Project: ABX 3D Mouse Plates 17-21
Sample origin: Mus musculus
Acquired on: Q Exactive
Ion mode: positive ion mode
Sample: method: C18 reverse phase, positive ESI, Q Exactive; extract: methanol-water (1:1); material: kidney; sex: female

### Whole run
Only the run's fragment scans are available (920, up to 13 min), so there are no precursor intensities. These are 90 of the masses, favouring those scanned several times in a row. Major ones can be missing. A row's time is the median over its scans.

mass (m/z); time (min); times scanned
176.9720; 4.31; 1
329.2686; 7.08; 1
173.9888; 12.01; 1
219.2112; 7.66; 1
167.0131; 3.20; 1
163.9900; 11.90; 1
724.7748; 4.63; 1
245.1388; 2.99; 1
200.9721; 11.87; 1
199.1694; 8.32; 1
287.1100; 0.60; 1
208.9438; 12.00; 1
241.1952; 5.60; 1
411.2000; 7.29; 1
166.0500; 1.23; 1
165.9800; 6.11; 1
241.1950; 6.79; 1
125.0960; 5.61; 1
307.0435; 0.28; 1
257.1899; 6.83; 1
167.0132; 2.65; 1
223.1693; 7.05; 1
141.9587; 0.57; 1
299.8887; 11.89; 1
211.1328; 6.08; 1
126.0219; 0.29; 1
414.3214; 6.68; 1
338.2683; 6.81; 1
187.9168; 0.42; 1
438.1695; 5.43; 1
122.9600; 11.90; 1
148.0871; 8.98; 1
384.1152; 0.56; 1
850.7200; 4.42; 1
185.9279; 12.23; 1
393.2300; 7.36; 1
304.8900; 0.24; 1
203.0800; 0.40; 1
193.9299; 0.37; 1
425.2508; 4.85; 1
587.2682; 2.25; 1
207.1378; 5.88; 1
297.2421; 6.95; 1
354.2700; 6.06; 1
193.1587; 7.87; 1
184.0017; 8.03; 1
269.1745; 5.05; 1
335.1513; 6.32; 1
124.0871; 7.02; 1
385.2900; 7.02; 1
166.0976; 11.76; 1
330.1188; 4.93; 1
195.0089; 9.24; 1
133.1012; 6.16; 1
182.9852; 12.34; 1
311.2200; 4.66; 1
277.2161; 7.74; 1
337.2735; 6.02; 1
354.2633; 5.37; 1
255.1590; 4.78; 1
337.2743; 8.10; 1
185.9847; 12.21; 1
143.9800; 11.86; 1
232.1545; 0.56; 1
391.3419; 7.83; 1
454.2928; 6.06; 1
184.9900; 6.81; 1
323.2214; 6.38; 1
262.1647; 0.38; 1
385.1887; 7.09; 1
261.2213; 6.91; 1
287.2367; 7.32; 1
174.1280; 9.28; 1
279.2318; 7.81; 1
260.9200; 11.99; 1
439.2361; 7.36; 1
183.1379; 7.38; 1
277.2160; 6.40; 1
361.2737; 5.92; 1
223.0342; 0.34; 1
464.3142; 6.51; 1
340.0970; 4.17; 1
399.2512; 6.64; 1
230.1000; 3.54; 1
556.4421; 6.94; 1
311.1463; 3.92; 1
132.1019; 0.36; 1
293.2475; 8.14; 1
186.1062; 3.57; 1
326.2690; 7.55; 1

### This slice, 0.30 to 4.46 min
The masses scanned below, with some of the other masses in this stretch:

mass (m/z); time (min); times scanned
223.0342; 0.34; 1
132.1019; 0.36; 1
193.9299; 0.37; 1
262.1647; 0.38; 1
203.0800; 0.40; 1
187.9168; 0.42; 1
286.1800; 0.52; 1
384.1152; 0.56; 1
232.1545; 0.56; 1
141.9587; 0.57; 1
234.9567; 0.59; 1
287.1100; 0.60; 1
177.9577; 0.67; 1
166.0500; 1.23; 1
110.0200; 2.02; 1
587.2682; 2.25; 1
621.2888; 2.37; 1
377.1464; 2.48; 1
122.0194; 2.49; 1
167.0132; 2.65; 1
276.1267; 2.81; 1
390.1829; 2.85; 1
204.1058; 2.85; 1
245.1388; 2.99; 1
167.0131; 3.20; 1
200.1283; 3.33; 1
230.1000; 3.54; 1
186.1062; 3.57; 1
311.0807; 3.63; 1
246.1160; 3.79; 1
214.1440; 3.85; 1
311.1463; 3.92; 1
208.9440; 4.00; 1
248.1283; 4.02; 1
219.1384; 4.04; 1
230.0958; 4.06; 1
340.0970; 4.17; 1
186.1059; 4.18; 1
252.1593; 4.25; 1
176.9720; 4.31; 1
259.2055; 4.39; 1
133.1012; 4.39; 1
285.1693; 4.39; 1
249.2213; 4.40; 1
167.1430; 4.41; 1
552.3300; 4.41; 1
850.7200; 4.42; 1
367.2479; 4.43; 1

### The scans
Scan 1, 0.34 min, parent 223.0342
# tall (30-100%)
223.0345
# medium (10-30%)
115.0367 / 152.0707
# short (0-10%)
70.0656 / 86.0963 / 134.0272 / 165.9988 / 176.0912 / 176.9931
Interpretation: Neutral losses: C2H6O to 176.9931.

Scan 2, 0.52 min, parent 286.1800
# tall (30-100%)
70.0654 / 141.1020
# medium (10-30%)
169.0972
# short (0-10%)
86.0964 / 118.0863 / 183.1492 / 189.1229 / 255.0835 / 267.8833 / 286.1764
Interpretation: Low-mass fragments fit 70.0654 C4H8N+.

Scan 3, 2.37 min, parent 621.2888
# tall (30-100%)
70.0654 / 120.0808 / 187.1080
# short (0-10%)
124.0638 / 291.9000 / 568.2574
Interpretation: Ion formula probably C28H41N6O10+. Confidence 0.69.
Peak formulas, by exact mass: 70.0654 = C4H8N+; 120.0808 = C8H10N+; 187.1080 = C8H15N2O3+

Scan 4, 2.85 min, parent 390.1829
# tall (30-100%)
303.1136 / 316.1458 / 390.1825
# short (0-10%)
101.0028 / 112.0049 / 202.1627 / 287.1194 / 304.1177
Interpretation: Candidate ion formulas, none certain: C21H29NO4P+ 0.34.

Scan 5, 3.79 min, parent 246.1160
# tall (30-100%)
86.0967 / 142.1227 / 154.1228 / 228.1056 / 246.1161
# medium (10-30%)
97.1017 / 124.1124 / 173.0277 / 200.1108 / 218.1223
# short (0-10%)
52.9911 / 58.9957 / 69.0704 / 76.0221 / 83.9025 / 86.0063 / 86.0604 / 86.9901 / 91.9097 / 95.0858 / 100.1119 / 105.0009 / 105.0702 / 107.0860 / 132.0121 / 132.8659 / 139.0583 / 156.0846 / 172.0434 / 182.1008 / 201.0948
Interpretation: Composition C11H20NO3S+; not identified further. Confidence 0.98. Class: Carboxylic acids and derivatives.
Peak formulas, by exact mass: 58.9957 = C2H3S+; 69.0704 = C5H9+; 76.0221 = C2H6NS+; 86.0063 = C3H4NS+; 86.0604 = C4H8NO+; 86.0967 = C5H12N+; 86.9901 = C3H3OS+; 95.0858 = C7H11+; 97.1017 = C7H13+; 100.1119 = C6H14N+; 105.0009 = C3H5O2S+; 105.0702 = C8H9+; 107.0860 = C8H11+; 124.1124 = C8H14N+; 132.0121 = C4H6NO2S+; 142.1227 = C8H16NO+; 154.1228 = C9H16NO+ loss of C2H4O2S; 156.0846 = C8H14NS+ loss of C3H6O3; 172.0434 = C7H10NO2S+ loss of C4H10O; 173.0277 = C7H9O3S+ loss of C4H11N; 182.1008 = C10H16NS+ loss of CH2O2 + H2O; 200.1108 = C10H18NOS+ loss of CH2O2; 201.0948 = C10H17O2S+ loss of CH3NO; 228.1056 = C11H18NO2S+ loss of H2O; 246.1161 = C11H20NO3S+ (precursor)

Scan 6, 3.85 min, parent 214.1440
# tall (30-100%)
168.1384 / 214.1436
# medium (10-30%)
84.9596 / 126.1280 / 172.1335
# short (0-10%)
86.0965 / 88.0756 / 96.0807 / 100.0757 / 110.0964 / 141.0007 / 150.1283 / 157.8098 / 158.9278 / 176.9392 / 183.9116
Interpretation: C11H20NO3+; most likely C11H19NO3 as [M+H]+. No structure assigned. Confidence 0.83. Class: Carboxylic acids and derivatives.
Structure candidates for C11H19NO3 [M+H]+, most likely first: 4-methyl-2-[[(Z)-4-oxopent-2-en-2-yl]amino]pentanoic acid, CC(=O)C=C(C)NC(CC(C)C)C(=O)O, p=0.18; CCC(C)C(NC(C)=CC(C)=O)C(=O)O (in silico), p=0.03; not listed, p=0.79
Peak formulas, by exact mass: 86.0965 = C5H12N+; 88.0756 = C4H10NO+; 96.0807 = C6H10N+; 100.0757 = C5H10NO+; 110.0964 = C7H12N+; 126.1280 = C8H16N+ loss of C3H4O3; 150.1283 = C10H16N+ loss of CH2O2 + H2O; 168.1384 = C10H18NO+ loss of CH2O2; 172.1335 = C9H18NO2+ loss of C2H2O; 214.1436 = C11H20NO3+ (precursor)

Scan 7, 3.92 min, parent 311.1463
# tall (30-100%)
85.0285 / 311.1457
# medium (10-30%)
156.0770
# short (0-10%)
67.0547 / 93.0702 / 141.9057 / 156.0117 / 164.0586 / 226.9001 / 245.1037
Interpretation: Candidate ion formulas, none certain: C12H19N6O4+ 0.10. Low-mass fragments fit 156.0770 C6H10N3O2+, 93.0702 C7H9+, 85.0285 C4H5O2+, 67.0547 C5H7+.

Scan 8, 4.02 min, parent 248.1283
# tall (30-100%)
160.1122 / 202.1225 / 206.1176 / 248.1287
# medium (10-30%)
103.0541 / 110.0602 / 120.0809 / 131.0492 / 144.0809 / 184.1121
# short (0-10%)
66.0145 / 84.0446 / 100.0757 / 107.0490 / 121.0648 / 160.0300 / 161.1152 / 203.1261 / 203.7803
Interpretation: C14H18NO3+; most likely C14H17NO3 as [M+H]+. No structure assigned. Confidence 0.99. Class: Carboxylic acids and derivatives.
Structure candidates for C14H17NO3 [M+H]+, most likely first: 2-(4-oxopent-2-en-2-ylamino)-3-phenylpropanoic acid, CC(=O)C=C(C)NC(Cc1ccccc1)C(=O)O, p=0.44; not listed, p=0.56
Peak formulas, by exact mass: 100.0757 = C5H10NO+; 103.0541 = C8H7+; 107.0490 = C7H7O+; 110.0602 = C6H8NO+; 120.0809 = C8H10N+; 131.0492 = C9H7O+; 144.0809 = C10H10N+; 160.1122 = C11H14N+ loss of C3H4O3; 184.1121 = C13H14N+ loss of CH2O2 + H2O; 202.1225 = C13H16NO+ loss of CH2O2; 206.1176 = C12H16NO2+ loss of C2H2O; 248.1287 = C14H18NO3+ (precursor)

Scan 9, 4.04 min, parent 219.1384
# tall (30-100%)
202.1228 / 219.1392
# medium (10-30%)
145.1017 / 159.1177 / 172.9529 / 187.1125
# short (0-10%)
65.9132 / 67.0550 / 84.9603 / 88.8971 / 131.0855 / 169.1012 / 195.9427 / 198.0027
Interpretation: Ion formula probably C14H19O2+. Some main peaks are unassigned, so the spectrum may be mixed.

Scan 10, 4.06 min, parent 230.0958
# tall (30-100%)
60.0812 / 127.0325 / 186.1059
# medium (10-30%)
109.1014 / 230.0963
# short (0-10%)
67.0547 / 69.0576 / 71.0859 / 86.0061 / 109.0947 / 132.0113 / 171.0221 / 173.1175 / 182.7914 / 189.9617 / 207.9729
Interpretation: [M]+, C9H16N3O2S, C(Cc1c[nH]c(=S)[nH]1)(C(=O)O)[N+](C)(C)C, Ergothioneine [level 2]. (Organic acids and derivatives > Carboxylic acids and derivatives).
Peak formulas, by exact mass: 60.0812 = C3H10N+ protonated trimethylamine; 86.0061 = C3H4NS+; 127.0325 = C5H7N2S+; 171.0221 = C6H7N2O2S+ loss of C3H9N; 186.1059 = C8H16N3S+ loss of CO2; 230.0963 = C9H16N3O2S+ (precursor)

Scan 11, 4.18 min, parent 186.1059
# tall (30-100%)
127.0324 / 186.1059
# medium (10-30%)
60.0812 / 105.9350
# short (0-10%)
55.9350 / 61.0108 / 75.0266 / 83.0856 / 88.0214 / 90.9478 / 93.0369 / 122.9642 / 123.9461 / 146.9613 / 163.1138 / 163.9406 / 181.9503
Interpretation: Ion formula probably C8H16N3S+. Confidence 0.68.
Peak formulas, by exact mass: 60.0812 = C3H10N+; 88.0214 = C3H6NS+ loss of C5H10N2; 127.0324 = C5H7N2S+ loss of C3H9N; 186.1059 = C8H16N3S+ (precursor)

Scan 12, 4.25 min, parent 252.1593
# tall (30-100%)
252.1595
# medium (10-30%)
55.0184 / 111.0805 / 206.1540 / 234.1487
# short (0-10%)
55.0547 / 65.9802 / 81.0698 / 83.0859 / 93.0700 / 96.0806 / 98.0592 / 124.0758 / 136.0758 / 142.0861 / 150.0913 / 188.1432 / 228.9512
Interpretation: C14H22NO3+; most likely C14H21NO3 as [M+H]+. No structure assigned. Confidence 0.82.
Peak formulas, by exact mass: 55.0184 = C3H3O+; 55.0547 = C4H7+; 81.0698 = C6H9+; 83.0859 = C6H11+; 93.0700 = C7H9+; 96.0806 = C6H10N+; 98.0592 = C5H8NO+; 111.0805 = C7H11O+; 124.0758 = C7H10NO+; 136.0758 = C8H10NO+; 142.0861 = C7H12NO2+; 150.0913 = C9H12NO+; 188.1432 = C13H18N+ loss of CH2O2 + H2O; 206.1540 = C13H20NO+ loss of CH2O2; 234.1487 = C14H20NO2+ loss of H2O; 252.1595 = C14H22NO3+ (precursor)

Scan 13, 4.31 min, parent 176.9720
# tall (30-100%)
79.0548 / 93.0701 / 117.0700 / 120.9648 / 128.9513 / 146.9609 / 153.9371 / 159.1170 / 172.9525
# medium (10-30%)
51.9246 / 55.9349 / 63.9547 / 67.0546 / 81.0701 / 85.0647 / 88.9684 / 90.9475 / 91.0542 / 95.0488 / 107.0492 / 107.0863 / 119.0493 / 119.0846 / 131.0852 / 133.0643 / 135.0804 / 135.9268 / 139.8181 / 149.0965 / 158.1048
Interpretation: Neutral losses: CH2O to 146.9609.

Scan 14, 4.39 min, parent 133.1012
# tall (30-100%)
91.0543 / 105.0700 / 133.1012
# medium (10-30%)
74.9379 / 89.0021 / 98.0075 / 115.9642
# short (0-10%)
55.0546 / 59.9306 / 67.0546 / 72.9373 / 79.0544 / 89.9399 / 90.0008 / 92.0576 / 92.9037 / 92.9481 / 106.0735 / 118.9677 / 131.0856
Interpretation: C10H13+; most likely C10H14O as [M+H-H2O]+. No structure assigned. A better scan would help confirm this. Confidence 0.89.
Structure candidates for C10H14O [M+H-H2O]+, most likely first: 4-tert-Butylphenol, CC(C)(C)c1ccc(O)cc1, p=0.12; p-Cymen-8-ol, Cc1ccc(C(C)(C)O)cc1, p=0.04; Cuminyl alcohol, CC(C)c1ccc(CO)cc1, p=0.03; not listed, p=0.81
Peak formulas, by exact mass: 55.0546 = C4H7+ loss of C6H6; 67.0546 = C5H7+ loss of C5H6; 79.0544 = C6H7+ loss of C4H6; 91.0543 = C7H7+ loss of C3H6; 105.0700 = C8H9+ loss of C2H4; 133.1012 = C10H13+ (precursor)

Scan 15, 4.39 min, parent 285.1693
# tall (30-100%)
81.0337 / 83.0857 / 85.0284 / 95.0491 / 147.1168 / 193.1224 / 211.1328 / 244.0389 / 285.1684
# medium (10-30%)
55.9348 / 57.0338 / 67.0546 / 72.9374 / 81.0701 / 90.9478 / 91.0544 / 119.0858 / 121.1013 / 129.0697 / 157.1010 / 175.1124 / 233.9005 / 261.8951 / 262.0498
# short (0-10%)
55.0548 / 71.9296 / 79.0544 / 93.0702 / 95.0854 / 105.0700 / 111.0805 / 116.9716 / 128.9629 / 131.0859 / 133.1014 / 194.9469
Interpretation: Composition C15H25O5+; not identified further. Confidence 1.00.
Structure candidates for C15H24O5 [M+H]+, most likely first: O=C(CCCCCCCc1ccco1)OCC(O)CO (in silico), p=0.11; CCC=CCC1C(=O)CCC1CC(=O)OCC(O)CO, p=0.10; not listed, p=0.79
Peak formulas, by exact mass: 55.0548 = C4H7+; 57.0338 = C3H5O+; 67.0546 = C5H7+; 79.0544 = C6H7+; 81.0337 = C5H5O+; 81.0701 = C6H9+; 83.0857 = C6H11+; 85.0284 = C4H5O2+; 91.0544 = C7H7+; 93.0702 = C7H9+; 95.0491 = C6H7O+; 95.0854 = C7H11+; 105.0700 = C8H9+; 111.0805 = C7H11O+; 119.0858 = C9H11+; 121.1013 = C9H13+; 129.0697 = C10H9+; 131.0859 = C10H11+; 133.1014 = C10H13+; 147.1168 = C11H15+; 157.1010 = C12H13+; 175.1124 = C12H15O+; 193.1224 = C12H17O2+ loss of C3H8O3; 211.1328 = C12H19O3+ loss of C3H6O2; 285.1684 = C15H25O5+ (precursor)

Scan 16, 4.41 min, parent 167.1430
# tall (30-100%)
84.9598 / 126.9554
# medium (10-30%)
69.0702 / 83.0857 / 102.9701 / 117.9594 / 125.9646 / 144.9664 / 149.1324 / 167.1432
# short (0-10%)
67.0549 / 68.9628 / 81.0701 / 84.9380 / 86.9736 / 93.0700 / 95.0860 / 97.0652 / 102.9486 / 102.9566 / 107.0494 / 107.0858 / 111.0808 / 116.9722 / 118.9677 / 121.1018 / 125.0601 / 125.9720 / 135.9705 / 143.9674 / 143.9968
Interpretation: Composition C11H19O+; not identified further. Some main peaks are unassigned, so the spectrum may be mixed.

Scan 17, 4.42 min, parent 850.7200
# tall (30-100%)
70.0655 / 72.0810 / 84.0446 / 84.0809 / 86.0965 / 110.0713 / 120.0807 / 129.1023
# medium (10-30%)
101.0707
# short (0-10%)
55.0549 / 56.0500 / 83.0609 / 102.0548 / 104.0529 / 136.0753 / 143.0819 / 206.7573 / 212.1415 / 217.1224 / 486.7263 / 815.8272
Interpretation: Low-mass fragments fit 143.0819 C6H11N2O2+, 129.1023 C6H13N2O+, 120.0807 C8H10N+, 110.0713 C5H8N3+, 102.0548 C4H8NO2+, 101.0707 C4H9N2O+, 86.0965 C5H12N+, 84.0809 C5H10N+, 84.0446 C4H6NO+, 83.0609 C4H7N2+, 72.0810 C4H10N+, 70.0655 C4H8N+, 56.0500 C3H6N+.

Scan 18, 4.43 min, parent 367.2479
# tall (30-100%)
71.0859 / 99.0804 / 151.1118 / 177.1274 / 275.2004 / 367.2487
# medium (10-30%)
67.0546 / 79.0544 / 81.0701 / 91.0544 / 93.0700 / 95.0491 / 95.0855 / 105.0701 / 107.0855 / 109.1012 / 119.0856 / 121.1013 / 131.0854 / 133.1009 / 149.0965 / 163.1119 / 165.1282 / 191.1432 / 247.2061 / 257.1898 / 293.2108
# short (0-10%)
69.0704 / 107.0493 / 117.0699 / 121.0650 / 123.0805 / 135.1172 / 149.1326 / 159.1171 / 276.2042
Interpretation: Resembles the [M+H-H2O]+ spectrum of FA 18:2;O3 (m/z 311.2217); the precursor differs by +C3H4O. 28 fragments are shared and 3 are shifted. That gives C21H35O5+. The formula is firmer than the structure.
Peak formulas, by exact mass: 67.0546 = C5H7+; 69.0704 = C5H9+; 79.0544 = C6H7+; 81.0701 = C6H9+; 91.0544 = C7H7+; 93.0700 = C7H9+; 95.0491 = C6H7O+; 95.0855 = C7H11+; 105.0701 = C8H9+; 107.0855 = C8H11+; 109.1012 = C8H13+; 117.0699 = C9H9+; 119.0856 = C9H11+; 121.1013 = C9H13+; 123.0805 = C8H11O+; 131.0854 = C10H11+; 133.1009 = C10H13+; 135.1172 = C10H15+; 149.0965 = C10H13O+; 149.1326 = C11H17+; 151.1118 = C10H15O+; 159.1171 = C12H15+; 163.1119 = C11H15O+; 165.1282 = C11H17O+; 177.1274 = C12H17O+; 191.1432 = C13H19O+; 257.1898 = C18H25O+; 275.2004 = C18H27O2+ loss of C3H8O3; 293.2108 = C18H29O3+ loss of C3H6O2; 367.2487 = C21H35O5+ (precursor)

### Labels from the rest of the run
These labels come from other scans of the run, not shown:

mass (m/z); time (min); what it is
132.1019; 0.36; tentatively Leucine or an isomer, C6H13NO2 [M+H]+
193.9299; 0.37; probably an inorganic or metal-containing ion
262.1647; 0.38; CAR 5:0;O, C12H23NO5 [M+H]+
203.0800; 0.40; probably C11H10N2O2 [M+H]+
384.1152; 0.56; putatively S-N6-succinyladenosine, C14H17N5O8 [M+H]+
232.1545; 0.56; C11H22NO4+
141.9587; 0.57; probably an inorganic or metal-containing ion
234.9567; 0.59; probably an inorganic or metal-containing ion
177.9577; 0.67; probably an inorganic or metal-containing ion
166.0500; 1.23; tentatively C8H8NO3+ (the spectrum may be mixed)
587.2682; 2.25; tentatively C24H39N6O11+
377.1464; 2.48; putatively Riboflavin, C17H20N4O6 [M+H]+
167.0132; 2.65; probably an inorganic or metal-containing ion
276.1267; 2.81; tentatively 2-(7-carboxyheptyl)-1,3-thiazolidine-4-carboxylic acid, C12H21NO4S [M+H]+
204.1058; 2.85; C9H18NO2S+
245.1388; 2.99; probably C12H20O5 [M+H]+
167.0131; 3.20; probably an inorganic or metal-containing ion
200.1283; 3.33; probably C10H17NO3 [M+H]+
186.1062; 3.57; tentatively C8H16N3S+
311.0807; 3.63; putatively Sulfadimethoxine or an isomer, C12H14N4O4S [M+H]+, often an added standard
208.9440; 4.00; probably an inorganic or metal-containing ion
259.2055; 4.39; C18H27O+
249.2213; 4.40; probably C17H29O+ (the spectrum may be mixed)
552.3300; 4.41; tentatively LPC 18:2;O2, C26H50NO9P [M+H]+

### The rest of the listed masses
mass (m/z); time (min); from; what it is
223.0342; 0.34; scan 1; unlabelled
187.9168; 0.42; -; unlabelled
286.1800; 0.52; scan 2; unlabelled
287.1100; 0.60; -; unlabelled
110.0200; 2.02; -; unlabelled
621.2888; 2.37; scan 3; tentatively C28H41N6O10+
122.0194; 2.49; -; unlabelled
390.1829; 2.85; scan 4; unlabelled
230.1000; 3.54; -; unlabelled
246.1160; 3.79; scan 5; C11H20NO3S+
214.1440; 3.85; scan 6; probably C11H19NO3 [M+H]+
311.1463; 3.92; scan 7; unlabelled
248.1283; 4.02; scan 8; probably C14H17NO3 [M+H]+
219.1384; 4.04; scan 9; tentatively C14H19O2+ (the spectrum may be mixed)
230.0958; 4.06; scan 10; putatively Ergothioneine, C9H16N3O2S [M]+
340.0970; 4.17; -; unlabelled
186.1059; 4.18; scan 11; tentatively C8H16N3S+
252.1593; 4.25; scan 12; probably C14H21NO3 [M+H]+
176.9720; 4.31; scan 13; unlabelled
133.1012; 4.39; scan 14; probably C10H14O [M+H-H2O]+
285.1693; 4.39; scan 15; C15H25O5+
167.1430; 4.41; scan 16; probably C11H19O+ (the spectrum may be mixed)
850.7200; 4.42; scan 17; unlabelled
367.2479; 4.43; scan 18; C21H35O5+